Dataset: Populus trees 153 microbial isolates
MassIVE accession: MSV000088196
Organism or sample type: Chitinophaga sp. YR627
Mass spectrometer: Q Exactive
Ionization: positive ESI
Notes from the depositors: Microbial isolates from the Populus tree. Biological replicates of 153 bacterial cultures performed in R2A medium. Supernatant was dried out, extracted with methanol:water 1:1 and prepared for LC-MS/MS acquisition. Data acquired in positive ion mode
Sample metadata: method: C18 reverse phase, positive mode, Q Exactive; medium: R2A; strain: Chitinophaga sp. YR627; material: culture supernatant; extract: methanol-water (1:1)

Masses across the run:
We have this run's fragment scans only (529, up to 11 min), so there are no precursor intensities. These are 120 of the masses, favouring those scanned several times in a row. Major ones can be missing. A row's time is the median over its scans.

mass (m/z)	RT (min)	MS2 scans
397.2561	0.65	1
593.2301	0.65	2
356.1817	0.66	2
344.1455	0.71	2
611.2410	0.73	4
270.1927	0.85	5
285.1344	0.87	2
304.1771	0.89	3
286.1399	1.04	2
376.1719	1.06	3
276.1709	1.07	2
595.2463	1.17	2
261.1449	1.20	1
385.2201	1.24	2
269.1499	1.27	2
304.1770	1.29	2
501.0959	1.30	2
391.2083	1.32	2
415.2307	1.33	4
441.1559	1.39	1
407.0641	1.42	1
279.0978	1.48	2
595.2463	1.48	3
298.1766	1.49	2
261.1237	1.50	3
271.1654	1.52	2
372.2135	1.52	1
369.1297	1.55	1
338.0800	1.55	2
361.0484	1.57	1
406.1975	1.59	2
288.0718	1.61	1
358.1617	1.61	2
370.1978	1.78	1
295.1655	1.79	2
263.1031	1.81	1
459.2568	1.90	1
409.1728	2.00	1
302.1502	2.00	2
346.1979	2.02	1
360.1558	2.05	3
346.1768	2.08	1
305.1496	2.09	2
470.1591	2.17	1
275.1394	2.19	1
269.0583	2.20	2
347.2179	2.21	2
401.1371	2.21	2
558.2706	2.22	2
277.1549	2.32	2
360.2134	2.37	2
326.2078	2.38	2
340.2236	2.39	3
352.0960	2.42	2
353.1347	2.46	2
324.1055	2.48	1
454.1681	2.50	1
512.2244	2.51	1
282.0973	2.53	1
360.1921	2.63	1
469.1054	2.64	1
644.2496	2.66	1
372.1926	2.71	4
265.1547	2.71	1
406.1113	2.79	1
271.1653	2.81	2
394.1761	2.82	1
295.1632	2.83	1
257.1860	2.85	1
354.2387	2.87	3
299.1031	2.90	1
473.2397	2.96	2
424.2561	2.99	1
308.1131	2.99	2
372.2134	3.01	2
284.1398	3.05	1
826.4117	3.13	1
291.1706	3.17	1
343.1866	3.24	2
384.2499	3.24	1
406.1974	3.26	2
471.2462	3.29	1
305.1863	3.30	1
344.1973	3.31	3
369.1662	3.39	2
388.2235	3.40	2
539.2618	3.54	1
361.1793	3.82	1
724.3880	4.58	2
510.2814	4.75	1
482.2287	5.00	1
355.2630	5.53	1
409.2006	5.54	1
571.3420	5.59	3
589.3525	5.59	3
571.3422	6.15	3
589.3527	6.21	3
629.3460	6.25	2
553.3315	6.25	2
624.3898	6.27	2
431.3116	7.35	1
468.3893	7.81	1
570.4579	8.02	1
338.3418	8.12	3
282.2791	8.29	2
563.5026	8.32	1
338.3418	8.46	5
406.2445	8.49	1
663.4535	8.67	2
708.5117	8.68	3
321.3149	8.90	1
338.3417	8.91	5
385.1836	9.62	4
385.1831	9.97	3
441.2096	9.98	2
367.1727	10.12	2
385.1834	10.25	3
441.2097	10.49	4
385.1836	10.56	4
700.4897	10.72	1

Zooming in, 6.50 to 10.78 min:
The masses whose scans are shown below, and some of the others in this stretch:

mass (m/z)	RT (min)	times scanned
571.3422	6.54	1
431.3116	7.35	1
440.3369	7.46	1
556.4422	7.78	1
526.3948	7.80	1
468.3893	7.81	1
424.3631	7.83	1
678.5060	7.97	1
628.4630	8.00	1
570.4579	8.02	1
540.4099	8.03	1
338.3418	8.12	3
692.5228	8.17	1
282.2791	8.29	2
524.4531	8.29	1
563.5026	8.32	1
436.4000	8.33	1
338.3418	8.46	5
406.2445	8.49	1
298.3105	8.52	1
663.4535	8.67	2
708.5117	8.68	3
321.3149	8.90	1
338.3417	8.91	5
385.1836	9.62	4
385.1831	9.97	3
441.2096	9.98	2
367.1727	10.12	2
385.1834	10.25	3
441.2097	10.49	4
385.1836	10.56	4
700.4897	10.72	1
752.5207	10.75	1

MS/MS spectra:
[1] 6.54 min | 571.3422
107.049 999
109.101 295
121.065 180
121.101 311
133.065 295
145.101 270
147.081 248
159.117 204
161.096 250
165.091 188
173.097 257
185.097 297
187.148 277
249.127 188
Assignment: Ion formula probably C37H47O5+. Confidence 0.82.
Assigned peaks:
  249.127: C18H17O+
  187.148: C14H19+
  185.097: C13H13O+
  173.097: C12H13O+
  165.091: C10H13O2+
  161.096: C11H13O+
  159.117: C12H15+
  147.081: C10H11O+
  145.101: C11H13+
  133.065: C9H9O+
  121.101: C9H13+
  121.065: C8H9O+
  109.101: C8H13+
  107.049: C7H7O+

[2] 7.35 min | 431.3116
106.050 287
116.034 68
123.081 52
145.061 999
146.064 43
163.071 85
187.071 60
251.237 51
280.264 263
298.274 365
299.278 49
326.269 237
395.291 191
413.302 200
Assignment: C22H43N2O6+; most likely C22H42N2O6 as [M+H]+. No structure assigned. Confidence 0.96. Class: Carboxylic acids and derivatives.
Assigned peaks:
  413.302: C22H41N2O5+ loss of H2O
  395.291: C22H39N2O4+ loss of 2 H2O
  326.269: C19H36NO3+
  298.274: C18H36NO2+
  280.264: C18H34NO+
  251.237: C17H31O+
  187.071: C7H11N2O4+
  163.071: C5H11N2O4+
  145.061: C5H9N2O3+
  123.081: C8H11O+
  116.034: C4H6NO3+
  106.050: C3H8NO3+

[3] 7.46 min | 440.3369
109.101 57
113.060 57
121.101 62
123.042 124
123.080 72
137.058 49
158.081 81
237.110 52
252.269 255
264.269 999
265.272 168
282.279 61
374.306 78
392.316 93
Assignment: Ion formula probably C25H46NO5+. Confidence 0.82.
Assigned peaks:
  392.316: C24H42NO3+ loss of CH4O2
  374.306: C24H40NO2+
  282.279: C18H36NO+
  264.269: C18H34N+
  252.269: C17H34N+
  158.081: C7H12NO3+
  123.080: C8H11O+
  121.101: C9H13+
  113.060: C6H9O2+
  109.101: C8H13+

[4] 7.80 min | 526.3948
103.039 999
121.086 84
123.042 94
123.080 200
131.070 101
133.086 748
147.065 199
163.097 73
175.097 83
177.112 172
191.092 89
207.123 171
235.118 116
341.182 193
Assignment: C26H56NO9+; most likely C26H52O9 as [M+NH4]+. No structure assigned. Confidence 0.98.
Assigned peaks:
  341.182: C14H29O9+
  235.118: C10H19O6+
  207.123: C9H19O5+
  191.092: C8H15O5+
  177.112: C8H17O4+
  175.097: C8H15O4+
  163.097: C7H15O4+
  147.065: C6H11O4+
  133.086: C6H13O3+
  131.070: C6H11O3+
  123.080: C8H11O+
  121.086: C5H13O3+
  103.039: C4H7O3+

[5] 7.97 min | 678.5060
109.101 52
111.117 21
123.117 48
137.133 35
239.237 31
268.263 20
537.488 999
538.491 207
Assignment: Lipid: PE 31:0 (C36H72NO8P, [M+H]+).
Assigned peaks:
  537.488: C34H65O4+
  123.117: C9H15+
  109.101: C8H13+

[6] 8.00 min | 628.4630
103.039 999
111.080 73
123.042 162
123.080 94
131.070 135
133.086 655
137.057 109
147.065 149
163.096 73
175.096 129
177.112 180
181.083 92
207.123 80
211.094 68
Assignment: C31H66NO11+; most likely C31H62O11 as [M+NH4]+. No structure assigned. Confidence 0.93.
Assigned peaks:
  207.123: C9H19O5+
  177.112: C8H17O4+
  175.096: C8H15O4+
  163.096: C7H15O4+
  147.065: C6H11O4+
  133.086: C6H13O3+
  131.070: C6H11O3+
  123.080: C8H11O+
  111.080: C7H11O+
  103.039: C4H7O3+
Possible structures for C31H62O11 [M+NH4]+ (probability):
  CCCCCCCCCCCCCOCCOCCOCCOCCOCCOCCOCCOCCOCC(=O)O (0.18)
  other (0.82)

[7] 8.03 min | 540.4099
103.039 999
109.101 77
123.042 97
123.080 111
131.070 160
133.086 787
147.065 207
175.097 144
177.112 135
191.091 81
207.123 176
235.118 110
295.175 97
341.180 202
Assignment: C27H58NO9+; most likely C27H54O9 as [M+NH4]+. No structure assigned. Confidence 0.97.
Assigned peaks:
  341.180: C14H29O9+
  295.175: C13H27O7+
  235.118: C10H19O6+
  207.123: C9H19O5+
  191.091: C8H15O5+
  177.112: C8H17O4+
  175.097: C8H15O4+
  147.065: C6H11O4+
  133.086: C6H13O3+
  131.070: C6H11O3+
  123.080: C8H11O+
  109.101: C8H13+
  103.039: C4H7O3+

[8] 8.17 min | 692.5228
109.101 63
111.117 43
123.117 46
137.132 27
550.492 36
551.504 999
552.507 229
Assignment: Lipid: PE 32:0 (C37H74NO8P, [M+H]+).
Assigned peaks:
  551.504: C35H67O4+
  123.117: C9H15+
  111.117: C8H15+
  109.101: C8H13+

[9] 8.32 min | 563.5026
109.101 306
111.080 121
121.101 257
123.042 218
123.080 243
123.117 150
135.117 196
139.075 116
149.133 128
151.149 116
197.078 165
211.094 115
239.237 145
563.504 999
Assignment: Ranked ion formulas (unconfirmed): C36H67O4+, score 0.59. If C36H67O4+: assigned product ions: 239.237 C16H31O+, 151.149 C11H19+, 149.133 C11H17+, 139.075 C8H11O2+, 135.117 C10H15+, 123.117 C9H15+, 123.080 C8H11O+, 121.101 C9H13+, 111.080 C7H11O+, 109.101 C8H13+. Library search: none.

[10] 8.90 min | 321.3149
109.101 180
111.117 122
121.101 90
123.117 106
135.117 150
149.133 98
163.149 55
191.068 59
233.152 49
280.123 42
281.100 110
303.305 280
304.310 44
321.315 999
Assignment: The ion is C22H41O+. Confidence 0.99.
Assigned peaks:
  321.315: C22H41O+ (precursor)
  303.305: C22H39+ loss of H2O
  163.149: C12H19+
  149.133: C11H17+
  135.117: C10H15+
  123.117: C9H15+
  121.101: C9H13+
  111.117: C8H15+
  109.101: C8H13+

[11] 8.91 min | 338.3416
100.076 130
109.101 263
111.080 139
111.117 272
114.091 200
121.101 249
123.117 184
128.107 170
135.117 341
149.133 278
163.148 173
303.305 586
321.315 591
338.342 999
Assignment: C22H43NO, seen as [M+H]+: FA 22:1 amide.
Assigned peaks:
  338.342: C22H44NO+ (precursor)
  321.315: C22H41O+ loss of NH3
  303.305: C22H39+ loss of H2O + NH3
  163.148: C12H19+
  149.133: C11H17+
  135.117: C10H15+
  128.107: C7H14NO+
  123.117: C9H15+
  121.101: C9H13+
  114.091: C6H12NO+
  111.117: C8H15+
  109.101: C8H13+

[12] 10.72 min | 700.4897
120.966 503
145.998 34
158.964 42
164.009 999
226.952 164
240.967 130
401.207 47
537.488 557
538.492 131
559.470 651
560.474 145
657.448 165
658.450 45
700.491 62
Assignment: C36H72NNaO8P+; most likely C36H72NO8P as [M+Na]+. No structure assigned. Confidence 0.98.
Assigned peaks:
  700.491: C36H72NNaO8P+ (precursor)
  657.448: C34H67NaO8P+ loss of C2H5N
  559.470: C34H64NaO4+
  537.488: C34H65O4+
  401.207: C18H35NaO6P+
  164.009: C2H8NNaO4P+

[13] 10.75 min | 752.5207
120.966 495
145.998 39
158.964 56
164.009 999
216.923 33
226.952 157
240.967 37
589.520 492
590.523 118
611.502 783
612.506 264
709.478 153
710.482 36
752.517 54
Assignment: C40H76NNaO8P+; most likely C40H76NO8P as [M+Na]+. No structure assigned. Confidence 0.93.
Assigned peaks:
  752.517: C40H76NNaO8P+ (precursor)
  709.478: C38H71NaO8P+ loss of C2H5N
  589.520: C38H69O4+
  164.009: C2H8NNaO4P+

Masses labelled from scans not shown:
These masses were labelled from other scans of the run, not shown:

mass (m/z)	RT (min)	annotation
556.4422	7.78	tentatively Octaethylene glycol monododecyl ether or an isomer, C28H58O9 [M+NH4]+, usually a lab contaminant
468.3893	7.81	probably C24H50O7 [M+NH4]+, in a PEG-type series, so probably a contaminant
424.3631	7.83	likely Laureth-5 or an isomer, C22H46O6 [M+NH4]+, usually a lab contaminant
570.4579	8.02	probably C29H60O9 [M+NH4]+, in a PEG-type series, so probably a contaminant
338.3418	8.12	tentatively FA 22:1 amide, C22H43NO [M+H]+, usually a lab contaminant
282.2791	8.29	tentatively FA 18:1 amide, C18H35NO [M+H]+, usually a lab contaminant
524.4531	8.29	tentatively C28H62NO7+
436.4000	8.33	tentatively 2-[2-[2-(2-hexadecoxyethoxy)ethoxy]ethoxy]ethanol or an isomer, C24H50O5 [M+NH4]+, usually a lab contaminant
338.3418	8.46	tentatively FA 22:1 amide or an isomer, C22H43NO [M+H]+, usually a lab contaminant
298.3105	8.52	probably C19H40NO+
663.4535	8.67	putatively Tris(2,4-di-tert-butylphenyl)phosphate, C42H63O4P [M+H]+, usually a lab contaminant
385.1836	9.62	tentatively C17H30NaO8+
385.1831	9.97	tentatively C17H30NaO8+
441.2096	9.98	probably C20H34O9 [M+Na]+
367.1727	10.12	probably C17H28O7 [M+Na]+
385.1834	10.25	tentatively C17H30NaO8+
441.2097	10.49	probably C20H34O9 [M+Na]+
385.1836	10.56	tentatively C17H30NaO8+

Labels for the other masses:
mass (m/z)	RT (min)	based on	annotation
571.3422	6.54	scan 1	tentatively C37H47O5+
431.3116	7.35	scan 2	probably C22H42N2O6 [M+H]+
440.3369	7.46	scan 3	tentatively C25H46NO5+
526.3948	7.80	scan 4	probably C26H52O9 [M+NH4]+
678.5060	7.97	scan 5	PE 31:0, C36H72NO8P [M+H]+
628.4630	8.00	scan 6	probably C31H62O11 [M+NH4]+
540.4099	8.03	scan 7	probably C27H54O9 [M+NH4]+
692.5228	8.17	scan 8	PE 32:0, C37H74NO8P [M+H]+
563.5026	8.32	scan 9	not assigned
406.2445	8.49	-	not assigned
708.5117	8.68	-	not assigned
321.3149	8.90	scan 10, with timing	probably [M+H-NH3]+ of the molecule that gives 338.3417 (putatively FA 22:1 amide), usually a lab contaminant
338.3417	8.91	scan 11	putatively FA 22:1 amide, C22H43NO [M+H]+, usually a lab contaminant
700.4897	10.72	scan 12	probably C36H72NO8P [M+Na]+
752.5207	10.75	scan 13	probably C40H76NO8P [M+Na]+

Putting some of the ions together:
- At 8.91 min, 2 masses probably come from one molecule, putatively FA 22:1 amide (C22H43NO), usually a lab contaminant: 338.3417 [M+H]+ and 321.3149 [M+H-NH3]+.